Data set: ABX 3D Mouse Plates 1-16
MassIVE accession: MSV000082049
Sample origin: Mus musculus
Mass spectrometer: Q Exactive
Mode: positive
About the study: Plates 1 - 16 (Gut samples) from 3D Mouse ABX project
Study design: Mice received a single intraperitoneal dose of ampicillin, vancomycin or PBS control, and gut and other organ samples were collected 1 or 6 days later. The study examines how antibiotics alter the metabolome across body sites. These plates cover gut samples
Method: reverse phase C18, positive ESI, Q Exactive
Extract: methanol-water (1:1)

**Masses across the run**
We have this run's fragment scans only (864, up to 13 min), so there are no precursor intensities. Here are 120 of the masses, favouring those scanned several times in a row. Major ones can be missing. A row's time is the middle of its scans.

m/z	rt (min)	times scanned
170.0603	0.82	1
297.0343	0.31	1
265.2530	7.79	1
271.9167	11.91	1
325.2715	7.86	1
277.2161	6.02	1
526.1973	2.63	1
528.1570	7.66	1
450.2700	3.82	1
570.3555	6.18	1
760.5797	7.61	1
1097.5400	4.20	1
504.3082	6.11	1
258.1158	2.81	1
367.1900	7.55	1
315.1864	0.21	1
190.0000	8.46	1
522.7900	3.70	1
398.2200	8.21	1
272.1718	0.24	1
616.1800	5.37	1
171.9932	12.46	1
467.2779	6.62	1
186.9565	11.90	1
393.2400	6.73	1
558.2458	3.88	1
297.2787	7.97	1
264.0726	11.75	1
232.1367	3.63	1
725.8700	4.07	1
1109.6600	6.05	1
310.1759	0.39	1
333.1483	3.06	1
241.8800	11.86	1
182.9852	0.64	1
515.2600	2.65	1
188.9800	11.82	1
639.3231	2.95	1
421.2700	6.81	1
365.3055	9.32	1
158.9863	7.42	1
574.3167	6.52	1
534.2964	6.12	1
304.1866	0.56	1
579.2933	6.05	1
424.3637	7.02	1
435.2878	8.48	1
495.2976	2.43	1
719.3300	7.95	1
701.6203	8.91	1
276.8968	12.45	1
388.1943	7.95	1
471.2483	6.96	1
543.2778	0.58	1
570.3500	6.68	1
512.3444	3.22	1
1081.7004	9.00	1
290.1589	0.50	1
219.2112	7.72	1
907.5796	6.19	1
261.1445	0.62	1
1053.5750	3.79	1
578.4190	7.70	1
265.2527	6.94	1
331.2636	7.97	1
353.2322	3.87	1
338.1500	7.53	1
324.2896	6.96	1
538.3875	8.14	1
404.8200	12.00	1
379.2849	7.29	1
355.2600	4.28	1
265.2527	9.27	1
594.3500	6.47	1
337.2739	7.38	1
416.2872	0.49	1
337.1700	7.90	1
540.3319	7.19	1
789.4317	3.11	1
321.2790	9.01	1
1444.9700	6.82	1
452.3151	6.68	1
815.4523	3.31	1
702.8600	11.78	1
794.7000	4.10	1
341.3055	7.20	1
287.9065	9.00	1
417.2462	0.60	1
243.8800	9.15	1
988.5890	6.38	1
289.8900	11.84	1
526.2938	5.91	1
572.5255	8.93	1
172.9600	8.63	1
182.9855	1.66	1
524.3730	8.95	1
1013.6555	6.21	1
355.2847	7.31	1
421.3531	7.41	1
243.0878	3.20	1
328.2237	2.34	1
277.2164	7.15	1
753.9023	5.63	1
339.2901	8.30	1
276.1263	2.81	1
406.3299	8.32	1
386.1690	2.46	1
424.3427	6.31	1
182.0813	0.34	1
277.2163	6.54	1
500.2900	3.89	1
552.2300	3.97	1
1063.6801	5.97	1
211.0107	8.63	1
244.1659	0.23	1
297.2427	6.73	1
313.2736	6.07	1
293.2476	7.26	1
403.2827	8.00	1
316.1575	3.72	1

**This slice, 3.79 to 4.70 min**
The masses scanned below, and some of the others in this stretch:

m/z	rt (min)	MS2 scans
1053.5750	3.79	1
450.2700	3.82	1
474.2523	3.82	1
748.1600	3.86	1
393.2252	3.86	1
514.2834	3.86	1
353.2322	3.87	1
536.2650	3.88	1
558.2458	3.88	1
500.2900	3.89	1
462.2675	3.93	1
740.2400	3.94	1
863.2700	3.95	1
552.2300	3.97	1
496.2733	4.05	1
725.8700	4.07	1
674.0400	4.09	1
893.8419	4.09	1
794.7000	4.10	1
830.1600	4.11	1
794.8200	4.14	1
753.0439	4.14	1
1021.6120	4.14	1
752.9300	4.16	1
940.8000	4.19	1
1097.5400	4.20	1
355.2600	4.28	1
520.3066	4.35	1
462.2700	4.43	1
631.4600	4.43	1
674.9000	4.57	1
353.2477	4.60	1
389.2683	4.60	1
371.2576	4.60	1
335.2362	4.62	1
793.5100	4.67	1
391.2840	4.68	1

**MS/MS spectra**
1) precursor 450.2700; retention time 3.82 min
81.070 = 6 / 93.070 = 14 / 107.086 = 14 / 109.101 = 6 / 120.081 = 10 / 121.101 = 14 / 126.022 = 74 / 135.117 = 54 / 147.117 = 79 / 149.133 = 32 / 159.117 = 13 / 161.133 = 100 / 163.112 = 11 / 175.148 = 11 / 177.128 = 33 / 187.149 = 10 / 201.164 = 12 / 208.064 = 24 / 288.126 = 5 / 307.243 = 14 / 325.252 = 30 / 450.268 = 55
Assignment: Tentatively CC(CC(=O)NCCS(=O)(=O)O)C1CCC2C3C(O)CC4CC(O)CCC4(C)C3CCC12C or a related isomer (C25H43NO6S, [M+H-2H2O]+). Confidence 0.68. Class: Steroids and steroid derivatives.
Peaks: 81.070 C6H9+; 93.070 C7H9+; 107.086 C8H11+; 109.101 C8H13+; 120.081 C8H10N+; 121.101 C9H13+; 126.022 C2H8NO3S+; 135.117 C10H15+; 147.117 C11H15+; 149.133 C11H17+; 159.117 C12H15+; 161.133 C12H17+; 163.112 C11H15O+; 175.148 C13H19+; 177.128 C12H17O+; 187.149 C14H19+; 201.164 C15H21+; 208.064 C7H14NO4S+; 288.126 C13H22NO4S+; 307.243 C23H31+; 325.252 C23H33O+; 450.268 C25H40NO4S+ (precursor)

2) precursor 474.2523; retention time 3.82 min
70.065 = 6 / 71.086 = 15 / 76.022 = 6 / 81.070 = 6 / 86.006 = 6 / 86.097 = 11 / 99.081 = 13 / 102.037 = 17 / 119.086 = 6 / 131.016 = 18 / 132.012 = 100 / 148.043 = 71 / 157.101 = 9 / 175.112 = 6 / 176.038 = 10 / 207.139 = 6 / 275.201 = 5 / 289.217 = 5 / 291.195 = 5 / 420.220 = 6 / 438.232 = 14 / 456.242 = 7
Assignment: Ion C23H40NO7S+, likely [M+H]+ of C23H39NO7S; structure open. Confidence 0.85. Class: Carboxylic acids and derivatives.
Peaks: 70.065 C4H8N+; 71.086 C5H11+; 76.022 C2H6NS+; 81.070 C6H9+; 86.006 C3H4NS+; 86.097 C5H12N+; 99.081 C6H11O+; 102.037 C4H8NS+; 119.086 C9H11+; 131.016 C5H7O2S+; 132.012 C4H6NO2S+; 148.043 C5H10NO2S+; 157.101 C12H13+; 175.112 C12H15O+; 176.038 C6H10NO3S+; 207.139 C13H19O2+; 275.201 C18H27O2+; 289.217 C19H29O2+; 291.195 C18H27O3+; 420.220 C23H34NO4S+; 438.232 C23H36NO5S+; 456.242 C23H38NO6S+

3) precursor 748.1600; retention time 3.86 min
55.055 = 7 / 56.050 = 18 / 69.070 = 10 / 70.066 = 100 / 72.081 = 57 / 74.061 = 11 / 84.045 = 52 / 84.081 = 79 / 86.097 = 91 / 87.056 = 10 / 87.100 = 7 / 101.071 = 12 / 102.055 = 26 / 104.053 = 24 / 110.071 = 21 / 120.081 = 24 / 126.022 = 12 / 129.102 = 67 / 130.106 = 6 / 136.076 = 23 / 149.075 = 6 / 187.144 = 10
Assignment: Fragments with one fitting formula: 136.076 C8H10NO+, 129.102 C6H13N2O+, 120.081 C8H10N+, 110.071 C5H8N3+, 102.055 C4H8NO2+, 101.071 C4H9N2O+, 87.056 C3H7N2O+, 86.097 C5H12N+, 84.081 C5H10N+, 84.045 C4H6NO+, 74.061 C3H8NO+, 72.081 C4H10N+, 70.066 C4H8N+, 69.070 C5H9+, 56.050 C3H6N+, 55.055 C4H7+. Commonly read as 136.076 (tyrosine immonium), 120.081 (phenylalanine immonium), 110.071 (histidine immonium), though other structures fit.

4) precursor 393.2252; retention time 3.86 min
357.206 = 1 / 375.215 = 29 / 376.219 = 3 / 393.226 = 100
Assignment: Tentatively 6-keto-PGF1a, CCCCCC(O)C=CC1C(O)CC(O)C1CC(=O)CCCCC(=O)O (C20H34O6, [M+Na]+). Confidence 0.65.
Peaks: 375.215 C20H32NaO5+; 393.226 C20H34NaO6+ (precursor)
Ranked candidates for C20H34O6 [M+Na]+: 6-keto-PGF1a, CCCCCC(O)C=CC1C(O)CC(O)C1CC(=O)CCCCC(=O)O (0.65); TXB2, CCCCCC(O)C=CC1OC(O)CC(O)C1CC=CCCCC(=O)O (0.12); 19R-Hydroxy-PGE1, CC(O)CCCC(O)C=CC1C(O)CC(=O)C1CCCCCCC(=O)O (0.06); not listed (0.17)

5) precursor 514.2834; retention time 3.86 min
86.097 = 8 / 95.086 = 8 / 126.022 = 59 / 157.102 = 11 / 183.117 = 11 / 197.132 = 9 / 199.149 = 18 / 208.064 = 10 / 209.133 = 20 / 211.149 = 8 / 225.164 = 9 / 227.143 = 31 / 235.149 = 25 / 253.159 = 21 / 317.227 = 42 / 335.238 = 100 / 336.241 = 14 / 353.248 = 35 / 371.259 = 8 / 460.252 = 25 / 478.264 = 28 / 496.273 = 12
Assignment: Tentatively 7-oxo-taurodeoxycholate, CC(CCC(=O)NCCS(=O)(=O)O)C1CCC2C3C(=O)CC4CC(O)CCC4(C)C3CC(O)C12C (C26H43NO7S, [M+H]+). Confidence 0.55.
Peaks: 86.097 C5H12N+; 95.086 C7H11+; 126.022 C2H8NO3S+; 157.102 C12H13+; 183.117 C14H15+; 197.132 C15H17+; 199.149 C15H19+; 208.064 C7H14NO4S+; 209.133 C16H17+; 211.149 C16H19+; 225.164 C17H21+; 227.143 C16H19O+; 235.149 C18H19+; 253.159 C18H21O+; 317.227 C24H29+; 335.238 C24H31O+; 353.248 C24H33O2+; 371.259 C24H35O3+; 460.252 C26H38NO4S+; 478.264 C26H40NO5S+; 496.273 C26H42NO6S+
Ranked candidates for C26H43NO7S [M+H]+: 7-oxo-taurodeoxycholate, CC(CCC(=O)NCCS(=O)(=O)O)C1CCC2C3C(=O)CC4CC(O)CCC4(C)C3CC(O)C12C (0.55); not listed (0.45)

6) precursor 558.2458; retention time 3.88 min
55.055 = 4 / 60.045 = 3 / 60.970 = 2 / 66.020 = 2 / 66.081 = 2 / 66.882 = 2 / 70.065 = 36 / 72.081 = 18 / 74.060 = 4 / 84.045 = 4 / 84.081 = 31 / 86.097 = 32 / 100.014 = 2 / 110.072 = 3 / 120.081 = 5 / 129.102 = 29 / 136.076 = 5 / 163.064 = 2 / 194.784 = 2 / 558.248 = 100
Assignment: Comes out with scan 5, and the two masses fit one molecule, C26H43NO7S, as [M+H]+ there and [M+2Na-H]+ here. From this scan alone: Candidate ion formulas, none certain: C28H36N3O9+ 0.09. Fragments with one fitting formula: 136.076 C8H10NO+, 129.102 C6H13N2O+, 120.081 C8H10N+, 110.072 C5H8N3+, 86.097 C5H12N+, 84.081 C5H10N+, 84.045 C4H6NO+, 74.060 C3H8NO+, 72.081 C4H10N+, 70.065 C4H8N+, 60.045 C2H6NO+, 55.055 C4H7+. Commonly read as 86.097 (leucine or isoleucine immonium), 84.081 (lysine or pipecolate immonium), 70.065 (proline immonium), though other structures fit.

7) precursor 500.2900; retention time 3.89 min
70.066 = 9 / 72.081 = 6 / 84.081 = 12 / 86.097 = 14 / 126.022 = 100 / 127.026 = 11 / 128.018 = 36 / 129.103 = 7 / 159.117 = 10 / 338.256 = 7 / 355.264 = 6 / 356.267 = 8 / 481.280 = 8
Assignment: Fragments with one fitting formula: 159.117 C12H15+, 129.103 C6H13N2O+, 86.097 C5H12N+, 84.081 C5H10N+, 72.081 C4H10N+, 70.066 C4H8N+.

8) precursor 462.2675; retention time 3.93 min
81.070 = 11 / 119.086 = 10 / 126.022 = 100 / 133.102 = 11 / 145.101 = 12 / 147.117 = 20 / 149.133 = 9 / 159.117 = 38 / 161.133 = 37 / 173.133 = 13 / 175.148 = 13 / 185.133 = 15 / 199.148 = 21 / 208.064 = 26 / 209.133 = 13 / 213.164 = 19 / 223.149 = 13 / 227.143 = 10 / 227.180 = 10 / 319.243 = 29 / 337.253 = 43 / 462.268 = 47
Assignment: Tentative composition C26H40NO4S+. Confidence 0.64.
Peaks: 81.070 C6H9+; 119.086 C9H11+; 126.022 C2H8NO3S+; 133.102 C10H13+; 145.101 C11H13+; 147.117 C11H15+; 149.133 C11H17+; 159.117 C12H15+; 161.133 C12H17+; 173.133 C13H17+; 175.148 C13H19+; 185.133 C14H17+; 199.148 C15H19+; 208.064 C7H14NO4S+; 209.133 C16H17+; 213.164 C16H21+; 223.149 C17H19+; 227.143 C16H19O+; 227.180 C17H23+; 319.243 C24H31+; 337.253 C24H33O+; 462.268 C26H40NO4S+ (precursor)

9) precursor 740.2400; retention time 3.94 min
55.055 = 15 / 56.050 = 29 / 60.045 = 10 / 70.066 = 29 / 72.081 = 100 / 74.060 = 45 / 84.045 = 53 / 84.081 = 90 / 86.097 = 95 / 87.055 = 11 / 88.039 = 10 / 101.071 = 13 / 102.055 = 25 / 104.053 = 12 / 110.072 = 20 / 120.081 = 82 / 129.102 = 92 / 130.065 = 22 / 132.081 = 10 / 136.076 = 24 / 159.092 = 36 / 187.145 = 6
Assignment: Fragments with one fitting formula: 159.092 C10H11N2+, 136.076 C8H10NO+, 132.081 C9H10N+, 130.065 C9H8N+, 129.102 C6H13N2O+, 120.081 C8H10N+, 110.072 C5H8N3+, 102.055 C4H8NO2+, 101.071 C4H9N2O+, 88.039 C3H6NO2+, 87.055 C3H7N2O+, 86.097 C5H12N+, 84.081 C5H10N+, 84.045 C4H6NO+, 74.060 C3H8NO+, 72.081 C4H10N+, 70.066 C4H8N+, 60.045 C2H6NO+, 56.050 C3H6N+, 55.055 C4H7+. Commonly read as 159.092 (tryptophan immonium), 136.076 (tyrosine immonium), 130.065 (indole methylene), though other structures fit.

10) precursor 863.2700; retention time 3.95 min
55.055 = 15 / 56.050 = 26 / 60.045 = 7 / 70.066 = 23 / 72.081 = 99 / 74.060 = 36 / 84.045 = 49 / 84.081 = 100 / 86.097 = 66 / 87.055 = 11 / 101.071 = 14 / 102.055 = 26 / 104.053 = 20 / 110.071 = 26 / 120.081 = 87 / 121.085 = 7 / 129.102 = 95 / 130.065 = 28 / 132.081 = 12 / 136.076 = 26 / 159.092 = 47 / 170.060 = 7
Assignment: Fragments with one fitting formula: 159.092 C10H11N2+, 136.076 C8H10NO+, 132.081 C9H10N+, 130.065 C9H8N+, 129.102 C6H13N2O+, 120.081 C8H10N+, 110.071 C5H8N3+, 102.055 C4H8NO2+, 101.071 C4H9N2O+, 87.055 C3H7N2O+, 86.097 C5H12N+, 84.081 C5H10N+, 84.045 C4H6NO+, 74.060 C3H8NO+, 72.081 C4H10N+, 70.066 C4H8N+, 60.045 C2H6NO+, 56.050 C3H6N+, 55.055 C4H7+. Commonly read as 159.092 (tryptophan immonium), 136.076 (tyrosine immonium), 130.065 (indole methylene), though other structures fit.

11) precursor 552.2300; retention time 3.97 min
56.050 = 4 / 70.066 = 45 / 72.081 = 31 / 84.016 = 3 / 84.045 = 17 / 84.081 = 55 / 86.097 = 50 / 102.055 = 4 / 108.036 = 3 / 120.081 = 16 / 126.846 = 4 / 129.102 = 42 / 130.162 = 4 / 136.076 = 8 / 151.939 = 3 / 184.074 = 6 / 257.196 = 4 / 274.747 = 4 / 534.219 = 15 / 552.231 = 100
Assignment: Candidate ion formulas, none certain: C24H34N5O10+ 0.25. Neutral losses: H2O to 534.219. Fragments with one fitting formula: 136.076 C8H10NO+, 129.102 C6H13N2O+, 120.081 C8H10N+, 102.055 C4H8NO2+, 86.097 C5H12N+, 84.081 C5H10N+, 84.045 C4H6NO+, 72.081 C4H10N+, 70.066 C4H8N+, 56.050 C3H6N+. Commonly read as 120.081 (phenylalanine immonium), 84.081 (lysine or pipecolate immonium), 84.045 (glutamate or glutamine fragment), though other structures fit.

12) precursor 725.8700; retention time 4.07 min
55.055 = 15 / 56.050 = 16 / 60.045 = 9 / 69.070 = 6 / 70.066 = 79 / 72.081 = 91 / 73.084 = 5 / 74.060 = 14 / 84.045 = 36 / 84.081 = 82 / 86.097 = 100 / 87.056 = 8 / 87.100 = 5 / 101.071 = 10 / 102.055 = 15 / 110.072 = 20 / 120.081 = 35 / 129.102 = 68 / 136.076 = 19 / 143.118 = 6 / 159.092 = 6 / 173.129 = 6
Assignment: Fragments with one fitting formula: 173.129 C8H17N2O2+, 159.092 C10H11N2+, 143.118 C7H15N2O+, 136.076 C8H10NO+, 129.102 C6H13N2O+, 120.081 C8H10N+, 110.072 C5H8N3+, 102.055 C4H8NO2+, 101.071 C4H9N2O+, 87.056 C3H7N2O+, 86.097 C5H12N+, 84.081 C5H10N+, 84.045 C4H6NO+, 74.060 C3H8NO+, 72.081 C4H10N+, 70.066 C4H8N+, 69.070 C5H9+, 60.045 C2H6NO+, 56.050 C3H6N+, 55.055 C4H7+. Commonly read as 136.076 (tyrosine immonium), 120.081 (phenylalanine immonium), 110.072 (histidine immonium), though other structures fit.

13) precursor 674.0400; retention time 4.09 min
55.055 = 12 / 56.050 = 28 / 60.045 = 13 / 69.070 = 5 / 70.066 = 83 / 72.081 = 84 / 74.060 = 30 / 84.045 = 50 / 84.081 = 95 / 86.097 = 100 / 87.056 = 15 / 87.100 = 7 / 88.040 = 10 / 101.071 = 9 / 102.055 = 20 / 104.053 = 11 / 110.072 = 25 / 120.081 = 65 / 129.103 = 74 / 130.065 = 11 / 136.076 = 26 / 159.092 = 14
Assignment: Fragments with one fitting formula: 159.092 C10H11N2+, 136.076 C8H10NO+, 130.065 C9H8N+, 129.103 C6H13N2O+, 120.081 C8H10N+, 110.072 C5H8N3+, 102.055 C4H8NO2+, 101.071 C4H9N2O+, 88.040 C3H6NO2+, 87.056 C3H7N2O+, 86.097 C5H12N+, 84.081 C5H10N+, 84.045 C4H6NO+, 74.060 C3H8NO+, 72.081 C4H10N+, 70.066 C4H8N+, 69.070 C5H9+, 60.045 C2H6NO+, 56.050 C3H6N+, 55.055 C4H7+. Commonly read as 136.076 (tyrosine immonium), 120.081 (phenylalanine immonium), 110.072 (histidine immonium), though other structures fit.

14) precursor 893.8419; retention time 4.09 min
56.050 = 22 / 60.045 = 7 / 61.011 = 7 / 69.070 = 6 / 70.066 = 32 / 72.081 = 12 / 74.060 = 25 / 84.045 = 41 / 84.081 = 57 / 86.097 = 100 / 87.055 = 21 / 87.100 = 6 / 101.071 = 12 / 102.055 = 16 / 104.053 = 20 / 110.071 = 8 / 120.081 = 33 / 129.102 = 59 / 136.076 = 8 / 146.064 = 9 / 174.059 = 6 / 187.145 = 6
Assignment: Fragments with one fitting formula: 136.076 C8H10NO+, 129.102 C6H13N2O+, 120.081 C8H10N+, 110.071 C5H8N3+, 102.055 C4H8NO2+, 101.071 C4H9N2O+, 87.055 C3H7N2O+, 86.097 C5H12N+, 84.081 C5H10N+, 84.045 C4H6NO+, 74.060 C3H8NO+, 72.081 C4H10N+, 70.066 C4H8N+, 69.070 C5H9+, 60.045 C2H6NO+, 56.050 C3H6N+. Commonly read as 120.081 (phenylalanine immonium), 86.097 (leucine or isoleucine immonium), 84.081 (lysine or pipecolate immonium), though other structures fit.

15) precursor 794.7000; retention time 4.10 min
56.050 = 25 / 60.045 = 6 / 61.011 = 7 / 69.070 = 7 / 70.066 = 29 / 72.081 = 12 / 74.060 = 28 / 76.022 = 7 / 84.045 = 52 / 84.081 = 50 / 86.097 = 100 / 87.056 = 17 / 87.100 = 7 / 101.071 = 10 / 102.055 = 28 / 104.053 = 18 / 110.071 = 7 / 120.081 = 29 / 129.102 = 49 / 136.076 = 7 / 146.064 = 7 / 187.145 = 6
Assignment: Fragments with one fitting formula: 136.076 C8H10NO+, 129.102 C6H13N2O+, 120.081 C8H10N+, 110.071 C5H8N3+, 102.055 C4H8NO2+, 101.071 C4H9N2O+, 87.056 C3H7N2O+, 86.097 C5H12N+, 84.081 C5H10N+, 84.045 C4H6NO+, 74.060 C3H8NO+, 72.081 C4H10N+, 70.066 C4H8N+, 69.070 C5H9+, 60.045 C2H6NO+, 56.050 C3H6N+. Commonly read as 120.081 (phenylalanine immonium), 86.097 (leucine or isoleucine immonium), 84.081 (lysine or pipecolate immonium), though other structures fit.

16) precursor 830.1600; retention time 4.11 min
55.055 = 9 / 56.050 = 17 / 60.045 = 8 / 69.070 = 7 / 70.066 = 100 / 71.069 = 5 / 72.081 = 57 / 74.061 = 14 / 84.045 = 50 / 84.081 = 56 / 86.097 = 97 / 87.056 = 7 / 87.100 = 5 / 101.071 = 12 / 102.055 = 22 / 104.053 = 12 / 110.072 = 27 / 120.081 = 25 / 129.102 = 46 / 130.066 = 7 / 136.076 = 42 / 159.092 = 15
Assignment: Fragments with one fitting formula: 159.092 C10H11N2+, 136.076 C8H10NO+, 130.066 C9H8N+, 129.102 C6H13N2O+, 120.081 C8H10N+, 110.072 C5H8N3+, 102.055 C4H8NO2+, 101.071 C4H9N2O+, 87.056 C3H7N2O+, 86.097 C5H12N+, 84.081 C5H10N+, 84.045 C4H6NO+, 74.061 C3H8NO+, 72.081 C4H10N+, 70.066 C4H8N+, 69.070 C5H9+, 60.045 C2H6NO+, 56.050 C3H6N+, 55.055 C4H7+. Commonly read as 136.076 (tyrosine immonium), 120.081 (phenylalanine immonium), 110.072 (histidine immonium), though other structures fit.

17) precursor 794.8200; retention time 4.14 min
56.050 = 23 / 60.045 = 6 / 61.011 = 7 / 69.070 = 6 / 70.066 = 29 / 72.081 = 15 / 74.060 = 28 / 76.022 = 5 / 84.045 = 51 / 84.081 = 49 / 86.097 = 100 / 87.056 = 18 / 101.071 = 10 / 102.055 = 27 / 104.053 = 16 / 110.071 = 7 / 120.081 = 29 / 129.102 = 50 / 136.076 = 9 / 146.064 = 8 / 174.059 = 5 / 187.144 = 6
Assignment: Fragments with one fitting formula: 136.076 C8H10NO+, 129.102 C6H13N2O+, 120.081 C8H10N+, 110.071 C5H8N3+, 102.055 C4H8NO2+, 101.071 C4H9N2O+, 87.056 C3H7N2O+, 86.097 C5H12N+, 84.081 C5H10N+, 84.045 C4H6NO+, 74.060 C3H8NO+, 72.081 C4H10N+, 70.066 C4H8N+, 69.070 C5H9+, 60.045 C2H6NO+, 56.050 C3H6N+. Commonly read as 120.081 (phenylalanine immonium), 86.097 (leucine or isoleucine immonium), 84.081 (lysine or pipecolate immonium), though other structures fit.

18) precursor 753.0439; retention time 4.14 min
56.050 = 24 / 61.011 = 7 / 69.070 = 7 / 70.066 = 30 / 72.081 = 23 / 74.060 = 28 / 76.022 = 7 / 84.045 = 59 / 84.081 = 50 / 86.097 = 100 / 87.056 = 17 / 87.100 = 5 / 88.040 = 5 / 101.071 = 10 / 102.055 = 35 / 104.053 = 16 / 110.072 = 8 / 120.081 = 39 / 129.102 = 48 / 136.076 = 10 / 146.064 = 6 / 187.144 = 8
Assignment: Fragments with one fitting formula: 136.076 C8H10NO+, 129.102 C6H13N2O+, 120.081 C8H10N+, 110.072 C5H8N3+, 102.055 C4H8NO2+, 101.071 C4H9N2O+, 88.040 C3H6NO2+, 87.056 C3H7N2O+, 86.097 C5H12N+, 84.081 C5H10N+, 84.045 C4H6NO+, 74.060 C3H8NO+, 72.081 C4H10N+, 70.066 C4H8N+, 69.070 C5H9+, 56.050 C3H6N+. Commonly read as 120.081 (phenylalanine immonium), 86.097 (leucine or isoleucine immonium), 84.081 (lysine or pipecolate immonium), though other structures fit.

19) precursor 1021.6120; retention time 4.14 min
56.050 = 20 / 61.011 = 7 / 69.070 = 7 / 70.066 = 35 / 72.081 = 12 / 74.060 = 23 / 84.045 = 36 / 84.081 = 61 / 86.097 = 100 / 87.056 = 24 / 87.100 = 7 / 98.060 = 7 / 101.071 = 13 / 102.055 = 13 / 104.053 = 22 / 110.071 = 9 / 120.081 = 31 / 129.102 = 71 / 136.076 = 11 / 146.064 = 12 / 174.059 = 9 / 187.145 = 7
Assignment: Fragments with one fitting formula: 136.076 C8H10NO+, 129.102 C6H13N2O+, 120.081 C8H10N+, 110.071 C5H8N3+, 102.055 C4H8NO2+, 101.071 C4H9N2O+, 98.060 C5H8NO+, 87.056 C3H7N2O+, 86.097 C5H12N+, 84.081 C5H10N+, 84.045 C4H6NO+, 74.060 C3H8NO+, 72.081 C4H10N+, 70.066 C4H8N+, 69.070 C5H9+, 56.050 C3H6N+. Commonly read as 120.081 (phenylalanine immonium), 86.097 (leucine or isoleucine immonium), 84.081 (lysine or pipecolate immonium), though other structures fit.

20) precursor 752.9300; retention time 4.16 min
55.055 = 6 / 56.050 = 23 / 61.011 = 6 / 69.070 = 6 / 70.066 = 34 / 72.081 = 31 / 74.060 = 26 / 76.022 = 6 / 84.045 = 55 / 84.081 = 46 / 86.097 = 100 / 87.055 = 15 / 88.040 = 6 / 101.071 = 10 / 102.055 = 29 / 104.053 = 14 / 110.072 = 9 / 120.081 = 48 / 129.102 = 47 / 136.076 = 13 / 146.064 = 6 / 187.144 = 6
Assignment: Fragments with one fitting formula: 136.076 C8H10NO+, 129.102 C6H13N2O+, 120.081 C8H10N+, 110.072 C5H8N3+, 102.055 C4H8NO2+, 101.071 C4H9N2O+, 88.040 C3H6NO2+, 87.055 C3H7N2O+, 86.097 C5H12N+, 84.081 C5H10N+, 84.045 C4H6NO+, 74.060 C3H8NO+, 72.081 C4H10N+, 70.066 C4H8N+, 69.070 C5H9+, 56.050 C3H6N+, 55.055 C4H7+. Commonly read as 120.081 (phenylalanine immonium), 86.097 (leucine or isoleucine immonium), 84.081 (lysine or pipecolate immonium), though other structures fit.

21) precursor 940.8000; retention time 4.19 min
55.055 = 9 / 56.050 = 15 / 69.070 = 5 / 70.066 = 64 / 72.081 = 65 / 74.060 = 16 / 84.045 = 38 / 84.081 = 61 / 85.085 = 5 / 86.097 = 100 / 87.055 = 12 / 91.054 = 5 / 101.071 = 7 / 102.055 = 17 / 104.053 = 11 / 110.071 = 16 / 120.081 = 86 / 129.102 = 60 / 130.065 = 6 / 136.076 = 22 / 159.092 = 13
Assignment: Fragments with one fitting formula: 159.092 C10H11N2+, 136.076 C8H10NO+, 130.065 C9H8N+, 129.102 C6H13N2O+, 120.081 C8H10N+, 110.071 C5H8N3+, 102.055 C4H8NO2+, 101.071 C4H9N2O+, 91.054 C7H7+, 87.055 C3H7N2O+, 86.097 C5H12N+, 84.081 C5H10N+, 84.045 C4H6NO+, 74.060 C3H8NO+, 72.081 C4H10N+, 70.066 C4H8N+, 56.050 C3H6N+, 55.055 C4H7+. Commonly read as 136.076 (tyrosine immonium), 120.081 (phenylalanine immonium), 110.071 (histidine immonium), though other structures fit.

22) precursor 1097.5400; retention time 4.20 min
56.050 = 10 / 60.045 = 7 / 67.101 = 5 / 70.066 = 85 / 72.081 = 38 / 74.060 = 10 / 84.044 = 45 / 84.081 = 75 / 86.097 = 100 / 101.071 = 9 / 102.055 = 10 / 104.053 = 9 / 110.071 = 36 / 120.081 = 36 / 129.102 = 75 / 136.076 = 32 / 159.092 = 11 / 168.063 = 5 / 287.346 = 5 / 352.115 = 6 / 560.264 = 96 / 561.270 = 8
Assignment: Fragments with one fitting formula: 159.092 C10H11N2+, 136.076 C8H10NO+, 129.102 C6H13N2O+, 120.081 C8H10N+, 110.071 C5H8N3+, 102.055 C4H8NO2+, 101.071 C4H9N2O+, 86.097 C5H12N+, 84.081 C5H10N+, 84.044 C4H6NO+, 74.060 C3H8NO+, 72.081 C4H10N+, 70.066 C4H8N+, 60.045 C2H6NO+, 56.050 C3H6N+. Commonly read as 136.076 (tyrosine immonium), 120.081 (phenylalanine immonium), 110.071 (histidine immonium), though other structures fit.

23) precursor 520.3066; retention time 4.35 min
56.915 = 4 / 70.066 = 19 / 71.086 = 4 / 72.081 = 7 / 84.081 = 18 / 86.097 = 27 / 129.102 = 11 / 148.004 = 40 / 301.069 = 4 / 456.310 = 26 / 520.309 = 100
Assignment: Tentative composition C27H47NNaO5S+. Confidence 0.61.
Peaks: 70.066 C4H8N+; 71.086 C5H11+; 72.081 C4H10N+; 84.081 C5H10N+; 86.097 C5H12N+; 148.004 C2H7NNaO3S+; 456.310 C26H43NNaO4+; 520.309 C27H47NNaO5S+ (precursor)
Ranked candidates for C27H47NO5S [M+Na]+: O=C(CCCCCCCCCCCCCCCCCCc1ccc(O)cc1)NCCS(=O)(=O)O (in silico) (0.11); CC(CCC(=O)NCCS(=O)(=O)O)C1CCC2C1(C)CCC1C3(C)CCCCC3CC(O)C12C (0.03); CC1CCC2(C)C(C1)CC(O)C1C2CCC2(C)C(C(C)CCC(=O)NCCS(=O)(=O)O)CCC12 (0.03); not listed (0.83)

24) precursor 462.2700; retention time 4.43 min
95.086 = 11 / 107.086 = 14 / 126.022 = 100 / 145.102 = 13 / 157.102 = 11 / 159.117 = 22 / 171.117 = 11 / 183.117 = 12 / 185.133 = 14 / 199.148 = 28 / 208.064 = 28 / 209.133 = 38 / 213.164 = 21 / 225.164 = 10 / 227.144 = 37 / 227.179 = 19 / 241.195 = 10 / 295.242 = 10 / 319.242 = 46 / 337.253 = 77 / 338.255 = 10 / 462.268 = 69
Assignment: Tentative composition C26H40NO4S+. Confidence 0.64.
Peaks: 95.086 C7H11+; 107.086 C8H11+; 126.022 C2H8NO3S+; 145.102 C11H13+; 157.102 C12H13+; 159.117 C12H15+; 171.117 C13H15+; 183.117 C14H15+; 185.133 C14H17+; 199.148 C15H19+; 208.064 C7H14NO4S+; 209.133 C16H17+; 213.164 C16H21+; 225.164 C17H21+; 227.144 C16H19O+; 227.179 C17H23+; 241.195 C18H25+; 295.242 C22H31+; 319.242 C24H31+; 337.253 C24H33O+; 462.268 C26H40NO4S+ (precursor)

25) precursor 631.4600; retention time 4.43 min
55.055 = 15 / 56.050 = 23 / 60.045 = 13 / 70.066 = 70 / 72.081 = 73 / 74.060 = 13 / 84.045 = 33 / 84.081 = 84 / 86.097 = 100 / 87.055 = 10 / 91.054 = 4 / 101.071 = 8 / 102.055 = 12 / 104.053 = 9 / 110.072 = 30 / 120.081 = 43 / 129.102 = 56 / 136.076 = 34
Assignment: Fragments with one fitting formula: 136.076 C8H10NO+, 129.102 C6H13N2O+, 120.081 C8H10N+, 110.072 C5H8N3+, 102.055 C4H8NO2+, 101.071 C4H9N2O+, 87.055 C3H7N2O+, 86.097 C5H12N+, 84.081 C5H10N+, 84.045 C4H6NO+, 74.060 C3H8NO+, 72.081 C4H10N+, 70.066 C4H8N+, 60.045 C2H6NO+, 56.050 C3H6N+, 55.055 C4H7+. Commonly read as 136.076 (tyrosine immonium), 120.081 (phenylalanine immonium), 110.072 (histidine immonium), though other structures fit.

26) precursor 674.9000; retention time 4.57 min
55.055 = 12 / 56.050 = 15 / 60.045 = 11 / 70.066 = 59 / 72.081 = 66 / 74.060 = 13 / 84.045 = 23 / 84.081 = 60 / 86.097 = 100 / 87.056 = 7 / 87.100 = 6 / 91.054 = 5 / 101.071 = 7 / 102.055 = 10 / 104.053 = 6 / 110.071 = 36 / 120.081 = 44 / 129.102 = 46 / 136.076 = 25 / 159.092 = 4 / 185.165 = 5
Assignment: Fragments with one fitting formula: 136.076 C8H10NO+, 129.102 C6H13N2O+, 120.081 C8H10N+, 110.071 C5H8N3+, 102.055 C4H8NO2+, 101.071 C4H9N2O+, 91.054 C7H7+, 87.056 C3H7N2O+, 86.097 C5H12N+, 84.081 C5H10N+, 84.045 C4H6NO+, 74.060 C3H8NO+, 72.081 C4H10N+, 70.066 C4H8N+, 60.045 C2H6NO+, 56.050 C3H6N+, 55.055 C4H7+. Commonly read as 136.076 (tyrosine immonium), 120.081 (phenylalanine immonium), 110.071 (histidine immonium), though other structures fit.

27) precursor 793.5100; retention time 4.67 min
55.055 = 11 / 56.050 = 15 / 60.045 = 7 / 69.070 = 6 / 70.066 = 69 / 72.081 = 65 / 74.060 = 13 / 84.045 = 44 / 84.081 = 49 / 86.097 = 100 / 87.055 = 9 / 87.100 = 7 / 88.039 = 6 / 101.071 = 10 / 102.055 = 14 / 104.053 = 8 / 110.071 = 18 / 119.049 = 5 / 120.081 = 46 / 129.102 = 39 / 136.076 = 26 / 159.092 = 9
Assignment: Fragments with one fitting formula: 159.092 C10H11N2+, 136.076 C8H10NO+, 129.102 C6H13N2O+, 120.081 C8H10N+, 110.071 C5H8N3+, 102.055 C4H8NO2+, 101.071 C4H9N2O+, 88.039 C3H6NO2+, 87.055 C3H7N2O+, 86.097 C5H12N+, 84.081 C5H10N+, 84.045 C4H6NO+, 74.060 C3H8NO+, 72.081 C4H10N+, 70.066 C4H8N+, 69.070 C5H9+, 60.045 C2H6NO+, 56.050 C3H6N+, 55.055 C4H7+. Commonly read as 136.076 (tyrosine immonium), 120.081 (phenylalanine immonium), 110.071 (histidine immonium), though other structures fit.

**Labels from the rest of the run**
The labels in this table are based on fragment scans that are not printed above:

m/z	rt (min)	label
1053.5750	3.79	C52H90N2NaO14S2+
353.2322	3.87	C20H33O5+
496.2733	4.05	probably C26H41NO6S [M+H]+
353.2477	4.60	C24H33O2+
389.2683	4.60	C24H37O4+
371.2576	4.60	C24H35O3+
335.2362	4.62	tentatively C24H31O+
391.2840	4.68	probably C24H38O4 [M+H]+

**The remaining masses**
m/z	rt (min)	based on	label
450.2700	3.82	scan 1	tentatively CC(CC(=O)NCCS(=O)(=O)O)C1CCC2C3C(O)CC4CC(O)CCC4(C)C3CCC12C or an isomer, C25H43NO6S [M+H-2H2O]+
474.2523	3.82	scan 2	probably C23H39NO7S [M+H]+
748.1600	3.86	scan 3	unknown
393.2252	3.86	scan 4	tentatively 6-keto-PGF1a, C20H34O6 [M+Na]+
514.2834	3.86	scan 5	tentatively 7-oxo-taurodeoxycholate, C26H43NO7S [M+H]+
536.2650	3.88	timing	probably [M+Na]+ of the molecule that gives 514.2834 (tentatively 7-oxo-taurodeoxycholate)
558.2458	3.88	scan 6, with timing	probably [M+2Na-H]+ of the molecule that gives 514.2834 (tentatively 7-oxo-taurodeoxycholate)
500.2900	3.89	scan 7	unknown
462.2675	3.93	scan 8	tentatively C26H40NO4S+
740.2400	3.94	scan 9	unknown
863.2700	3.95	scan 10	unknown
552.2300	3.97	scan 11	unknown
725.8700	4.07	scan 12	unknown
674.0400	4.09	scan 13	unknown
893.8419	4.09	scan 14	unknown
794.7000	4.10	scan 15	unknown
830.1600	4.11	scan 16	unknown
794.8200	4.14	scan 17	unknown
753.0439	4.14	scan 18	unknown
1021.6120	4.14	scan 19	unknown
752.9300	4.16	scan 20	unknown
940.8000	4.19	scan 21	unknown
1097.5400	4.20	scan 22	unknown
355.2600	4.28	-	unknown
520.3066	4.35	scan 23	tentatively C27H47NNaO5S+
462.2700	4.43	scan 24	tentatively C26H40NO4S+
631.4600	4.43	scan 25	unknown
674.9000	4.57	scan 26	unknown
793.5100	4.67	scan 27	unknown

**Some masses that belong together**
- At 3.86 min, 3 masses probably come from one molecule, tentatively 7-oxo-taurodeoxycholate (C26H43NO7S): 514.2834 [M+H]+, 536.2650 [M+Na]+ and 558.2458 [M+2Na-H]+.